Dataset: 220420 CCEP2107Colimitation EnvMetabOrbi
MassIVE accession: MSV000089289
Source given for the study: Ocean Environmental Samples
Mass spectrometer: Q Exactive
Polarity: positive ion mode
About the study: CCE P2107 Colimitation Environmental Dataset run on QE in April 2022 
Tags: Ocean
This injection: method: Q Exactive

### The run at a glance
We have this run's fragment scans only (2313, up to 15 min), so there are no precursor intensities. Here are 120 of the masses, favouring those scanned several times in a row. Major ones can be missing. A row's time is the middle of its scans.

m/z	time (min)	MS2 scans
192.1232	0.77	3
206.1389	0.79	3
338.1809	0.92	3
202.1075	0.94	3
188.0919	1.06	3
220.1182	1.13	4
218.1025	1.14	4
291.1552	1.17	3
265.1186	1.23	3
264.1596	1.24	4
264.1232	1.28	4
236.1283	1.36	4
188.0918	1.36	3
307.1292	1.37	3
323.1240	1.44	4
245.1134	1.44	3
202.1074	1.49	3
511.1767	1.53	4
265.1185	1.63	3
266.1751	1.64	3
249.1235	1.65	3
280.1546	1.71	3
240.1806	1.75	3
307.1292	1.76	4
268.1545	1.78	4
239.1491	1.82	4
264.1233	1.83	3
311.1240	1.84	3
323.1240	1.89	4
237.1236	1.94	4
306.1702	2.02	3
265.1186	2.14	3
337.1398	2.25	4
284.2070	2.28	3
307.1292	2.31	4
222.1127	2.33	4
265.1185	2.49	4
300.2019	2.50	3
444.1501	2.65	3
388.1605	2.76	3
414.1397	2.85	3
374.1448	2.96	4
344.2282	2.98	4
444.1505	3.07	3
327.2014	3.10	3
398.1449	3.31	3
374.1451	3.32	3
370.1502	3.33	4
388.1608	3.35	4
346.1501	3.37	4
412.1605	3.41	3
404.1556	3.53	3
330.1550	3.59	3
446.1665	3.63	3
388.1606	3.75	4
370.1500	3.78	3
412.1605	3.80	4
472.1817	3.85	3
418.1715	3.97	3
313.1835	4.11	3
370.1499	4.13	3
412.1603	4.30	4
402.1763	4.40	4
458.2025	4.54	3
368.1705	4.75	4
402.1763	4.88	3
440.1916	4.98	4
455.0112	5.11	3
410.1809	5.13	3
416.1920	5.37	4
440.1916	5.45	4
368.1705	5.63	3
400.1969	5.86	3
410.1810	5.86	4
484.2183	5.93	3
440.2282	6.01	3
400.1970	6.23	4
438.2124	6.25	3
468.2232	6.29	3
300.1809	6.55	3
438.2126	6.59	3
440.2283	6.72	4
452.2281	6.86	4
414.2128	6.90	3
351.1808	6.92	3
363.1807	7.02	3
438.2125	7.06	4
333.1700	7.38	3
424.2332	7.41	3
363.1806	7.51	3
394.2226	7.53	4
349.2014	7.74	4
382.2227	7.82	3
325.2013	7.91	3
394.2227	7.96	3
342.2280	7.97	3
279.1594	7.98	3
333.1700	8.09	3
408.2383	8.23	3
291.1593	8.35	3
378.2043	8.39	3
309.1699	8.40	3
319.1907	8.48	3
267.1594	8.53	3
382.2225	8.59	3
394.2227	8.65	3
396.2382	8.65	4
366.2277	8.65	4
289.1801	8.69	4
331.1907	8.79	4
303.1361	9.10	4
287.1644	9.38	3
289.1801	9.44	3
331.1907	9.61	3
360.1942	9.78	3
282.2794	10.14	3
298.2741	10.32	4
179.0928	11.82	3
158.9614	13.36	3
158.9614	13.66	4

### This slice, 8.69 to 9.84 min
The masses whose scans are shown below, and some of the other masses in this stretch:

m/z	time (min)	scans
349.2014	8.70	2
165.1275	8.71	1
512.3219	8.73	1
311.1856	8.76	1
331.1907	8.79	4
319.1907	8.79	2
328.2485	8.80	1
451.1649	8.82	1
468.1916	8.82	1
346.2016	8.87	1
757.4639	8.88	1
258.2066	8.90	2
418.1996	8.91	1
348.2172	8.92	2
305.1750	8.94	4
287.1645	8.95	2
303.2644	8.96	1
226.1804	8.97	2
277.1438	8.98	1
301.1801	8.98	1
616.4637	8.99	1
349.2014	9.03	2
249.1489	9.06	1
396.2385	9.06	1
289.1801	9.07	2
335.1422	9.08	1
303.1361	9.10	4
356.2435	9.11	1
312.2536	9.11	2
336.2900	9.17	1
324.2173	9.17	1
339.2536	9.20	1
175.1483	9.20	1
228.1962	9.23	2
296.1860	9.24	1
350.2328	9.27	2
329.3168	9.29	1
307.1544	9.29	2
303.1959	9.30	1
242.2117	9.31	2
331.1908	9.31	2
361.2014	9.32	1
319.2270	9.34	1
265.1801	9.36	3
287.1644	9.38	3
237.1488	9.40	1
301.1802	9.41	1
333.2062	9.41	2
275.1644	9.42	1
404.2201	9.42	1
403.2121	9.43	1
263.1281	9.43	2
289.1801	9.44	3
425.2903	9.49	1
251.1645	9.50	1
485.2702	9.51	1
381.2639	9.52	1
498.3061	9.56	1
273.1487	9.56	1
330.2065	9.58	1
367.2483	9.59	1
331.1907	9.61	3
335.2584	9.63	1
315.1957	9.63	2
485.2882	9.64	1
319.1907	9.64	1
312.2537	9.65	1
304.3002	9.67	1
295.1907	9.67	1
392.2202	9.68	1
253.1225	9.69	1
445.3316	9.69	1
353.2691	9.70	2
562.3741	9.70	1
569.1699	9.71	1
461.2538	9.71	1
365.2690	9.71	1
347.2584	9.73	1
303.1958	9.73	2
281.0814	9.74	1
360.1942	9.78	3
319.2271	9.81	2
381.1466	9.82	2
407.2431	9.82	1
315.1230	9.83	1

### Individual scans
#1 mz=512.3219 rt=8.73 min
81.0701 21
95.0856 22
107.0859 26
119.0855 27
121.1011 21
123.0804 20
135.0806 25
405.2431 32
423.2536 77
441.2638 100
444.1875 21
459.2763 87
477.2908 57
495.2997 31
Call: Ion C27H46NO8+, likely [M+NH4]+ of C27H42O8; structure open. (p = 0.98).
Fragment ions:
81.0701 C6H9+
95.0856 C7H11+
107.0859 C8H11+
119.0855 C9H11+
123.0804 C8H11O+
423.2536 C27H35O4+
441.2638 C27H37O5+
459.2763 C27H39O6+ (2 H2O + NH3 lost)

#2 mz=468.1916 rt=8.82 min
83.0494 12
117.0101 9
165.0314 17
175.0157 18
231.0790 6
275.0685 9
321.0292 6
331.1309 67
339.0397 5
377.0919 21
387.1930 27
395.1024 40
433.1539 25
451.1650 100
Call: Precursor loses NH3 to 451.1650, H2O + NH3 to 433.1539. By mass alone: 83.0494 C5H7O+.

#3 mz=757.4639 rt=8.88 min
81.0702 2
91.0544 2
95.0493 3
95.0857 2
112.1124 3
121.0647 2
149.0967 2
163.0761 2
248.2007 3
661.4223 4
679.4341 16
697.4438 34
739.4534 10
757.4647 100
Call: Ion C42H65N2O10+, likely [M+H]+ of C42H64N2O10; structure open. (p = 0.74).
Fragment ions:
81.0702 C6H9+
91.0544 C7H7+
95.0493 C6H7O+
95.0857 C7H11+
112.1124 C7H14N+
121.0647 C8H9O+
149.0967 C10H13O+
163.0761 C10H11O2+
248.2007 C16H26NO+
661.4223 C40H57N2O6+
679.4341 C40H59N2O7+ (C2H6O3 lost)
697.4438 C40H61N2O8+ (C2H4O2 lost)
739.4534 C42H63N2O9+ (H2O lost)
757.4647 precursor

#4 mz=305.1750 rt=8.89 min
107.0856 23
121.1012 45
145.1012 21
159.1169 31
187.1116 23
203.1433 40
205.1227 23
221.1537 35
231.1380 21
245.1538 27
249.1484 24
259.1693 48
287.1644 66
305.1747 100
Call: Tentatively C=C1CCC(C2CC(=O)OC2=O)C(=O)CCC2C1CC2(C)C or a related isomer (C18H24O4, [M+H]+). (p = 0.52).
Fragment ions:
107.0856 C8H11+
159.1169 C12H15+
187.1116 C13H15O+
203.1433 C14H19O+
205.1227 C13H17O2+
221.1537 C14H21O2+ (C4H4O2 lost)
231.1380 C15H19O2+ (C3H6O2 lost)
245.1538 C16H21O2+ (C2H4O2 lost)
249.1484 C15H21O3+ (C3H4O lost)
259.1693 C17H23O2+ (CH2O2 lost)
287.1644 C18H23O3+ (H2O lost)
305.1747 precursor
Chance of each structure for C18H24O4 [M+H]+:
22% C=C1CCC(C2CC(=O)OC2=O)C(=O)CCC2C1CC2(C)C
78% something else

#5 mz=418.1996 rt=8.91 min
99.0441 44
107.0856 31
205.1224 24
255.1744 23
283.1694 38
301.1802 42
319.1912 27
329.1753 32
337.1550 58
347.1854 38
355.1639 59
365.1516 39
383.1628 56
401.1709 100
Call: Precursor loses H2O + NH3 to 383.1628. By mass alone: 107.0856 C8H11+, 99.0441 C5H7O2+.

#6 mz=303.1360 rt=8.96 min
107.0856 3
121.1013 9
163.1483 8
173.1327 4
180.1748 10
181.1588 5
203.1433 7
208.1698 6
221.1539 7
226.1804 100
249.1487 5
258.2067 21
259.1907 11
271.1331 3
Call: Ion formula probably C16H24KO3+. This ion alone may not settle the call. Much of the strong signal is not assigned to this ion.

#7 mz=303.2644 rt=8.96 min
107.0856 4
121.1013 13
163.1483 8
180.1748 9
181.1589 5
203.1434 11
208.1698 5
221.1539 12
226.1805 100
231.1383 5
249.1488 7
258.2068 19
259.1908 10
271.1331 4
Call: Ion formula probably C16H35N2O3+. (p = 0.60).
Fragment ions:
163.1483 C12H19+
208.1698 C13H22NO+
226.1805 C13H24NO2+
258.2068 C14H28NO3+ (C2H7N lost)

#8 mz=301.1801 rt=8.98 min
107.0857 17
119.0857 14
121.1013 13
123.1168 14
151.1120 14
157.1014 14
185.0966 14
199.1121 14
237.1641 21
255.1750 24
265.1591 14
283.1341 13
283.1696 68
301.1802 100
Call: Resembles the [M+H]+ spectrum of 3,8,12,16-tetramethyl-7,18-dioxatricyclo[13.3.0.06,8]octadeca-2,11,15-trien-17-one (CC1=CCCC2(C)OC2CCC(C)=CC2OC(=O)C(C)=C2CC1, m/z 317.2111); the precursor differs by -CH4. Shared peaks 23, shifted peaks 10. Likely C19H24O3, observed as [M+H]+. The scaffold is a hypothesis.
Fragment ions:
107.0857 C8H11+
119.0857 C9H11+
151.1120 C10H15O+
157.1014 C12H13+
185.0966 C13H13O+
237.1641 C18H21+ (CH2O2 + H2O lost)
255.1750 C18H23O+ (CH2O2 lost)
265.1591 C19H21O+ (2 H2O lost)
283.1696 C19H23O2+ (H2O lost)
301.1802 precursor

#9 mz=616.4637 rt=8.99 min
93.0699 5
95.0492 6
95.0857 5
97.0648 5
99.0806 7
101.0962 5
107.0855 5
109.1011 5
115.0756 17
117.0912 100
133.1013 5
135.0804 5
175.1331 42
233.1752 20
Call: Likely PPG (10), CC(O)COC(C)COC(C)COC(C)COC(C)COC(C)COC(C)COC(C)COC(C)COC(C)CO or a close isomer (C30H62O11, [M+NH4]+). (p = 0.86). Class: Organooxygen compounds.
Fragment ions:
93.0699 C7H9+
95.0492 C6H7O+
95.0857 C7H11+
97.0648 C6H9O+
99.0806 C6H11O+
101.0962 C6H13O+
107.0855 C8H11+
109.1011 C8H13+
115.0756 C6H11O2+
117.0912 C6H13O2+
175.1331 C9H19O3+
233.1752 C12H25O4+
Chance of each structure for C30H62O11 [M+NH4]+:
22% PPG (10), CC(O)COC(C)COC(C)COC(C)COC(C)COC(C)COC(C)COC(C)COC(C)COC(C)CO
78% something else

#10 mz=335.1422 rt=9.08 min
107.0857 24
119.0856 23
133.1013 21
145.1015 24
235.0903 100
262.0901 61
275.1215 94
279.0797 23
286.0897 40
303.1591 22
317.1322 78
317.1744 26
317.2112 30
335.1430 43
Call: Precursor loses H2O to 317.1322, C4H8 to 279.0797, C2H4O2 to 275.1215. Candidate ion formulas, none certain: C17H23N2O3S+, score 0.77. The first would be C17H22N2O3S as [M+H]+. Assuming C17H23N2O3S+: fragment formulas: 317.1322 C17H21N2O2S+, 286.0897 C16H16NO2S+, 279.0797 C13H15N2O3S+, 275.1215 C15H19N2OS+, 262.0901 C14H16NO2S+, 235.0903 C12H15N2OS+, 119.0856 C9H11+, 107.0857 C8H11+.

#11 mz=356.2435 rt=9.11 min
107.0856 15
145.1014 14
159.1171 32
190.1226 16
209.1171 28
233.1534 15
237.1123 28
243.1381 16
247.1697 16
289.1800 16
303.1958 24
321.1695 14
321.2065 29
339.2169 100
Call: Ion C19H34NO5+, likely [M+NH4]+ of C19H30O5; structure open. (p = 0.86).
Fragment ions:
107.0856 C8H11+
159.1171 C12H15+
190.1226 C12H16NO+
209.1171 C12H17O3+
243.1381 C16H19O2+
247.1697 C16H23O2+
289.1800 C18H25O3+
303.1958 C19H27O3+ (2 H2O + NH3 lost)
321.2065 C19H29O4+ (H2O + NH3 lost)
339.2169 C19H31O5+ (NH3 lost)

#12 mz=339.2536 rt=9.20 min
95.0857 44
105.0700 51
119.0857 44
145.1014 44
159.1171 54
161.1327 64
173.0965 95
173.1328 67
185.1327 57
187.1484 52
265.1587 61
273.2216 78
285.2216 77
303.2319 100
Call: The ion is C20H35O4+. (p = 1.00).
Fragment ions:
95.0857 C7H11+
105.0700 C8H9+
119.0857 C9H11+
159.1171 C12H15+
161.1327 C12H17+
173.0965 C12H13O+
173.1328 C13H17+
185.1327 C14H17+
273.2216 C19H29O+
285.2216 C20H29O+ (3 H2O lost)
303.2319 C20H31O2+ (2 H2O lost)

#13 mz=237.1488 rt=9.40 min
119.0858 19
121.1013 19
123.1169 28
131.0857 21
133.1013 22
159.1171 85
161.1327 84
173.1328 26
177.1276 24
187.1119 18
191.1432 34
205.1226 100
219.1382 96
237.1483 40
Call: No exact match. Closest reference: Walleminone, C=C1CC(O)C(O)C(C)C(=O)CC2C1CC2(C)C ([M+H-H2O]+ 235.1693), shifted by +1.9793 (+O -CH2). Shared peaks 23, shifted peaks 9. Ion formula C14H21O3+. The formula is firmer than the structure.
Fragment ions:
119.0858 C9H11+
123.1169 C9H15+
131.0857 C10H11+
159.1171 C12H15+ (C2H6O3 lost)
161.1327 C12H17+ (C2H4O3 lost)
173.1328 C13H17+ (CH2O2 + H2O lost)
177.1276 C12H17O+ (C2H4O2 lost)
191.1432 C13H19O+ (CH2O2 lost)
219.1382 C14H19O2+ (H2O lost)
237.1483 precursor

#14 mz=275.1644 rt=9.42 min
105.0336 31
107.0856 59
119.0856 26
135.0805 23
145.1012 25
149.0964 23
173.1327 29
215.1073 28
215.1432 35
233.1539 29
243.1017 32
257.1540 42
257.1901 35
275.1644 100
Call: The ion is C17H23O3+. (p = 0.99).
Fragment ions:
105.0336 C7H5O+
107.0856 C8H11+
119.0856 C9H11+
149.0964 C10H13O+
173.1327 C13H17+
215.1073 C14H15O2+ (C3H8O lost)
215.1432 C15H19O+ (C2H4O2 lost)
233.1539 C15H21O2+ (C2H2O lost)
257.1540 C17H21O2+ (H2O lost)
275.1644 precursor

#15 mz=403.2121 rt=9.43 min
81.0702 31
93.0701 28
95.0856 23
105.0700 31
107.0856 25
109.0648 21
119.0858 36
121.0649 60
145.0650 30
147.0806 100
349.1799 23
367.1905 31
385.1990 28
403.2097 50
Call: Ion C23H31O6+, likely [M+H]+ of C23H30O6; structure open. (p = 0.84).
Fragment ions:
81.0702 C6H9+
93.0701 C7H9+
95.0856 C7H11+
105.0700 C8H9+
107.0856 C8H11+
109.0648 C7H9O+
119.0858 C9H11+
121.0649 C8H9O+
145.0650 C10H9O+
147.0806 C10H11O+
349.1799 C23H25O3+ (3 H2O lost)
367.1905 C23H27O4+ (2 H2O lost)
403.2097 precursor

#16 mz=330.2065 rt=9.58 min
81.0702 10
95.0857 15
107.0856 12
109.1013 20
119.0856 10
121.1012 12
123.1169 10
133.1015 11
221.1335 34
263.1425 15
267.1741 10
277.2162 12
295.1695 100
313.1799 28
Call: The ion is C20H28NO3+. (p = 1.00).
Fragment ions:
81.0702 C6H9+
95.0857 C7H11+
107.0856 C8H11+
109.1013 C8H13+
119.0856 C9H11+
123.1169 C9H15+
221.1335 C17H17+
263.1425 C19H19O+
267.1741 C19H23O+ (CH5NO2 lost)
295.1695 C20H23O2+ (H2O + NH3 lost)
313.1799 C20H25O3+ (NH3 lost)

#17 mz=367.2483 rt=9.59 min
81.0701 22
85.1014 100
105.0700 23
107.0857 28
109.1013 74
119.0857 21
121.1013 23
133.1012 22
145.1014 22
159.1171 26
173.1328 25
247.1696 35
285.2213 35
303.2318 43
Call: Ion C21H35O5+, likely [M+H]+ of C21H34O5; structure open. (p = 0.77).
Fragment ions:
81.0701 C6H9+
85.1014 C6H13+
105.0700 C8H9+
107.0857 C8H11+
109.1013 C8H13+
119.0857 C9H11+
159.1171 C12H15+
173.1328 C13H17+
247.1696 C16H23O2+
285.2213 C20H29O+
303.2318 C20H31O2+ (CH2O2 + H2O lost)

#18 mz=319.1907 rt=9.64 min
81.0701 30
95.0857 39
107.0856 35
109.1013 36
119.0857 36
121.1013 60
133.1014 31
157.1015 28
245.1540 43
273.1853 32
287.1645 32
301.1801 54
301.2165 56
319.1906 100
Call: The ion is C19H27O4+. (p = 1.00).
Fragment ions:
81.0701 C6H9+
95.0857 C7H11+
107.0856 C8H11+
109.1013 C8H13+
119.0857 C9H11+
157.1015 C12H13+
245.1540 C16H21O2+ (C3H6O2 lost)
273.1853 C18H25O2+ (CH2O2 lost)
287.1645 C18H23O3+ (CH4O lost)
301.1801 C19H25O3+ (H2O lost)
319.1906 precursor

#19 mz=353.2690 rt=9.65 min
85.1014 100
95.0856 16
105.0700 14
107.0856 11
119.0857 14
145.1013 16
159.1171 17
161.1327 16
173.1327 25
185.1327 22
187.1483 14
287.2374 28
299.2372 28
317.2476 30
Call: Ion C21H37O4+, likely [M+H]+ of C21H36O4; structure open. (p = 0.88).
Fragment ions:
85.1014 C6H13+
95.0856 C7H11+
105.0700 C8H9+
107.0856 C8H11+
119.0857 C9H11+
159.1171 C12H15+
161.1327 C12H17+
173.1327 C13H17+
185.1327 C14H17+
187.1483 C14H19+
287.2374 C20H31O+
299.2372 C21H31O+ (3 H2O lost)
317.2476 C21H33O2+ (2 H2O lost)

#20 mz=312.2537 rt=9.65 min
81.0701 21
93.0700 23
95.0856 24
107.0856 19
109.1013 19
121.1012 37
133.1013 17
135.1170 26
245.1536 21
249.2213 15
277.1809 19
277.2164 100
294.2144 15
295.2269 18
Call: Ion C18H34NO3+, likely [M+NH4]+ of C18H30O3; structure open. (p = 0.90).
Fragment ions:
81.0701 C6H9+
93.0700 C7H9+
95.0856 C7H11+
107.0856 C8H11+
109.1013 C8H13+
135.1170 C10H15+
249.2213 C17H29O+ (CH5NO2 lost)
277.2164 C18H29O2+ (H2O + NH3 lost)
295.2269 C18H31O3+ (NH3 lost)

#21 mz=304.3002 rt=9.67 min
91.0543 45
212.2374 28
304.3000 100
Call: [M]+ of C21H38N: Benzododecinium, CCCCCCCCCCCC[N+](C)(C)Cc1ccccc1, or an isomer much like it. (p = 0.97). Class: Benzene and substituted derivatives.
Fragment ions:
91.0543 C7H7+
212.2374 C14H30N+ (C7H8 lost)
304.3000 precursor

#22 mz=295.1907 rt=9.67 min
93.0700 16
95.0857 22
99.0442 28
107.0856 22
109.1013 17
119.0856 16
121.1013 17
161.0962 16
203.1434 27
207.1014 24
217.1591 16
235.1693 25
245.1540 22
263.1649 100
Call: Ion C17H27O4+, likely [M+H]+ of C17H26O4; structure open. (p = 0.90).
Fragment ions:
93.0700 C7H9+
95.0857 C7H11+
99.0442 C5H7O2+
107.0856 C8H11+
109.1013 C8H13+
119.0856 C9H11+
161.0962 C11H13O+
203.1434 C14H19O+ (C3H8O3 lost)
207.1014 C12H15O3+ (C5H12O lost)
217.1591 C15H21O+ (C2H6O3 lost)
235.1693 C15H23O2+ (C2H4O2 lost)
245.1540 C16H21O2+
263.1649 C16H23O3+ (CH4O lost)

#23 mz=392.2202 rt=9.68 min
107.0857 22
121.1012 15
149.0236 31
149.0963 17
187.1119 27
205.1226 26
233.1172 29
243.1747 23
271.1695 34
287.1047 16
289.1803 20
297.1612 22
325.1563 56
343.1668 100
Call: The ion is C19H35ClNO5+. (p = 0.91).
Fragment ions:
107.0857 C8H11+
149.0236 C8H5O3+
149.0963 C10H13O+
187.1119 C13H15O+
205.1226 C13H17O2+
243.1747 C17H23O+
297.1612 C17H26ClO2+
325.1563 C18H26ClO3+
343.1668 C18H28ClO4+

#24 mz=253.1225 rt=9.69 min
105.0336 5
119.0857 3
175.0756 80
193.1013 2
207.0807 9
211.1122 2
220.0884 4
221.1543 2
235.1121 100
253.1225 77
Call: Ion C17H17O2+, likely [M+H]+ of C17H16O2; structure open. (p = 0.99).
Fragment ions:
105.0336 C7H5O+
175.0756 C11H11O2+ (C6H6 lost)
207.0807 C15H11O+ (C2H6O lost)
235.1121 C17H15O+ (H2O lost)
253.1225 precursor

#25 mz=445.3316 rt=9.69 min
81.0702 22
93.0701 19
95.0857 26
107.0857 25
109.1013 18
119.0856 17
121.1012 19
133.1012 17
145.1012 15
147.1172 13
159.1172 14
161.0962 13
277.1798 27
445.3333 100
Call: The ion is C28H45O4+. (p = 1.00).
Fragment ions:
81.0702 C6H9+
93.0701 C7H9+
95.0857 C7H11+
107.0857 C8H11+
109.1013 C8H13+
119.0856 C9H11+
147.1172 C11H15+
159.1172 C12H15+
161.0962 C11H13O+
277.1798 C17H25O3+
445.3333 precursor

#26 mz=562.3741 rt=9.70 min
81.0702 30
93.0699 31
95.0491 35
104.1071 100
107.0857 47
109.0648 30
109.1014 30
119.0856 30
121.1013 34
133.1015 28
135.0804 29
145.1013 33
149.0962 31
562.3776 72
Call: Ion formula probably C32H52NO7+. (p = 0.87).
Fragment ions:
81.0702 C6H9+
93.0699 C7H9+
95.0491 C6H7O+
104.1071 C5H14NO+
107.0857 C8H11+
109.0648 C7H9O+
109.1014 C8H13+
119.0856 C9H11+
149.0962 C10H13O+
562.3776 precursor

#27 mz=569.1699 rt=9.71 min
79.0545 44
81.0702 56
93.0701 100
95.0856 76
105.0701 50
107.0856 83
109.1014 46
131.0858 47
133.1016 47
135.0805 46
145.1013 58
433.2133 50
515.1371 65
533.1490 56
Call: Precursor loses 2 H2O to 533.1490. By mass alone: 131.0858 C10H11+, 109.1014 C8H13+, 107.0856 C8H11+, 105.0701 C8H9+, 95.0856 C7H11+, 93.0701 C7H9+, 81.0702 C6H9+, 79.0545 C6H7+. Candidate ion formulas, none certain: C26H33O12S+, score 0.43.

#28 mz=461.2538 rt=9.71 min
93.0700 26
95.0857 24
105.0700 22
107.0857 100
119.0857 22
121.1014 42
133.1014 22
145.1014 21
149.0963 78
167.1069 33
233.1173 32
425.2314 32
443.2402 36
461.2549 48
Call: The ion is C26H37O7+. (p = 1.00).
Fragment ions:
93.0700 C7H9+
95.0857 C7H11+
105.0700 C8H9+
107.0857 C8H11+
119.0857 C9H11+
149.0963 C10H13O+
167.1069 C10H15O2+
233.1173 C14H17O3+
425.2314 C26H33O5+ (2 H2O lost)
461.2549 precursor

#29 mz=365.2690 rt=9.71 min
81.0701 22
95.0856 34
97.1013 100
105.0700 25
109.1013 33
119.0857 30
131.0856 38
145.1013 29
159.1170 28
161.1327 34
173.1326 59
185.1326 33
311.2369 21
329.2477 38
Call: Ion C22H37O4+, likely [M+H]+ of C22H36O4; structure open. (p = 0.86).
Fragment ions:
81.0701 C6H9+
95.0856 C7H11+
97.1013 C7H13+
105.0700 C8H9+
109.1013 C8H13+
119.0857 C9H11+
131.0856 C10H11+
159.1170 C12H15+
161.1327 C12H17+
173.1326 C13H17+
185.1326 C14H17+
311.2369 C22H31O+ (3 H2O lost)
329.2477 C22H33O2+ (2 H2O lost)

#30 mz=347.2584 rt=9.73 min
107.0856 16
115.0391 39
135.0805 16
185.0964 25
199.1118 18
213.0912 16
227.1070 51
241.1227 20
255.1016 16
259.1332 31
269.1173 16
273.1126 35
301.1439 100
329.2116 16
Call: The ion is C22H35O3+. This ion alone may not settle the call.

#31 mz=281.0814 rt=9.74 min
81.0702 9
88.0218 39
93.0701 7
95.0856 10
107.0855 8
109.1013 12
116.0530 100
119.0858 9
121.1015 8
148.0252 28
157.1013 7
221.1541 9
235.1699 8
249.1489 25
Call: Ion C10H21N2OS3+, likely [M+H]+ of C10H20N2OS3; structure open. This scan alone may not settle the call. (p = 0.90).
Fragment ions:
81.0702 C6H9+
88.0218 C3H6NS+
93.0701 C7H9+
95.0856 C7H11+
107.0855 C8H11+
109.1013 C8H13+
116.0530 C5H10NS+
119.0858 C9H11+
148.0252 C5H10NS2+
Chance of each structure for C10H20N2OS3 [M+H]+:
22% S-(diethylcarbamothioylsulfanyl) N,N-diethylcarbamothioate, CCN(CC)C(=O)SSC(=S)N(CC)CC
78% something else

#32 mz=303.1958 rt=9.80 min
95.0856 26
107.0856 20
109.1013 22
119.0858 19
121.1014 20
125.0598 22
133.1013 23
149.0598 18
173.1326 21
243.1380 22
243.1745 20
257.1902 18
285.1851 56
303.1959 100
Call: The ion is C19H27O3+. (p = 1.00).
Fragment ions:
95.0856 C7H11+
107.0856 C8H11+
109.1013 C8H13+
119.0858 C9H11+
125.0598 C7H9O2+
149.0598 C9H9O2+
173.1326 C13H17+
243.1380 C16H19O2+ (C3H8O lost)
243.1745 C17H23O+ (C2H4O2 lost)
257.1902 C18H25O+ (CH2O2 lost)
285.1851 C19H25O2+ (H2O lost)
303.1959 precursor

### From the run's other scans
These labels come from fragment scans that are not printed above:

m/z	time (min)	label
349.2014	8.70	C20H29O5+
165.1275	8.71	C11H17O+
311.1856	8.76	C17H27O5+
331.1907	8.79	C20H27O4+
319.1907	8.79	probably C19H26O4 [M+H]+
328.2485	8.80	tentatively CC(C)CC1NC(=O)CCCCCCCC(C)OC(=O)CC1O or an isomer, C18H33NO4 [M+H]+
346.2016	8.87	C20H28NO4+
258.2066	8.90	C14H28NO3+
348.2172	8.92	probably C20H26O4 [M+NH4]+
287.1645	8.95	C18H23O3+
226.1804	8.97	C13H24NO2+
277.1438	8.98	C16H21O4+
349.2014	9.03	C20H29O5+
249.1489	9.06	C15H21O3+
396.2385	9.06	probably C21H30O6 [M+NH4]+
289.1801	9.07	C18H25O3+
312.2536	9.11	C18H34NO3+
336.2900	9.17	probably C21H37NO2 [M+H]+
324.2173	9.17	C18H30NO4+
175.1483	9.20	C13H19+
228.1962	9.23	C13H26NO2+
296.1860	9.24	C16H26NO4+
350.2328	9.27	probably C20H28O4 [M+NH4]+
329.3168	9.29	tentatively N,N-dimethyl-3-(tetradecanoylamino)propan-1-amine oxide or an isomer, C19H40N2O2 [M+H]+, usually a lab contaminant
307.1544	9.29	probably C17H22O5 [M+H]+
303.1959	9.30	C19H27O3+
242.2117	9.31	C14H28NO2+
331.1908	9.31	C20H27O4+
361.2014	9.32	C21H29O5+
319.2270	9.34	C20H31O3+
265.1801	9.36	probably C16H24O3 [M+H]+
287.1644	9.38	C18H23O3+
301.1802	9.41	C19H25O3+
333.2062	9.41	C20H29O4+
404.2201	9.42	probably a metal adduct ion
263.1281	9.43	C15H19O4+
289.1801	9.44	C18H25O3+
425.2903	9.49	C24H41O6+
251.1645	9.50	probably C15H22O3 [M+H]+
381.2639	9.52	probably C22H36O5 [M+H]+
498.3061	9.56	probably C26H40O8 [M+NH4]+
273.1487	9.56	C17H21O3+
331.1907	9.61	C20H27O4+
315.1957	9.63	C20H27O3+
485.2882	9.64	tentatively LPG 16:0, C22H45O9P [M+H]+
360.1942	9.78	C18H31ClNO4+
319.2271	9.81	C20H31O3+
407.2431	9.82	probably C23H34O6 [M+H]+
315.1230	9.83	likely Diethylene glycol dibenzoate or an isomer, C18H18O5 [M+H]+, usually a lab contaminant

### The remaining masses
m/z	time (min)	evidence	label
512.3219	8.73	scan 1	probably C27H42O8 [M+NH4]+
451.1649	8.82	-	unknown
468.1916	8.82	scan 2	unknown
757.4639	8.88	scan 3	probably C42H64N2O10 [M+H]+
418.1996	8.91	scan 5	unknown
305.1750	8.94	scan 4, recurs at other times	tentatively C=C1CCC(C2CC(=O)OC2=O)C(=O)CCC2C1CC2(C)C or an isomer, C18H24O4 [M+H]+ (perhaps background, or a peak's tail)
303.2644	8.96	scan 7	tentatively C16H35N2O3+
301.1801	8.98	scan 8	probably C19H24O3 [M+H]+
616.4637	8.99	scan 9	likely PPG (10) or an isomer, C30H62O11 [M+NH4]+, usually a lab contaminant
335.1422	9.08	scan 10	unknown
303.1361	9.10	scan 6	tentatively C16H24KO3+ (the spectrum may be mixed)
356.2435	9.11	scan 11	probably C19H30O5 [M+NH4]+
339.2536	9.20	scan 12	C20H35O4+
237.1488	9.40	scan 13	C14H21O3+
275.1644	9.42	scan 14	C17H23O3+
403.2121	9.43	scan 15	probably C23H30O6 [M+H]+
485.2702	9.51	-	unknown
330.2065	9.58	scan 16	C20H28NO3+
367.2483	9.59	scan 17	probably C21H34O5 [M+H]+
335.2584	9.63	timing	probably [M+H-H2O]+ of the molecule that gives 353.2691 (C21H36O4)
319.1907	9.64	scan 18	C19H27O4+
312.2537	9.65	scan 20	probably C18H30O3 [M+NH4]+
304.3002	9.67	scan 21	Benzododecinium or an isomer, C21H38N [M]+, usually a lab contaminant
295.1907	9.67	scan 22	probably C17H26O4 [M+H]+
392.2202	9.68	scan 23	C19H35ClNO5+
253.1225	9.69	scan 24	probably C17H16O2 [M+H]+
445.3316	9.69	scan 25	C28H45O4+
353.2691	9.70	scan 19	probably C21H36O4 [M+H]+
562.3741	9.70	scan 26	tentatively C32H52NO7+
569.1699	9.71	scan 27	unknown
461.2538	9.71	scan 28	C26H37O7+
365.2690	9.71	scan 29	probably C22H36O4 [M+H]+
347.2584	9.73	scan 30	probably C22H35O3+
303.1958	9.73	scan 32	C19H27O3+
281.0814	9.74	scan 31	probably C10H20N2OS3 [M+H]+
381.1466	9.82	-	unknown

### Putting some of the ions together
- At 9.70 min, 2 masses probably come from one molecule, C21H36O4: 353.2691 [M+H]+ and 335.2584 [M+H-H2O]+.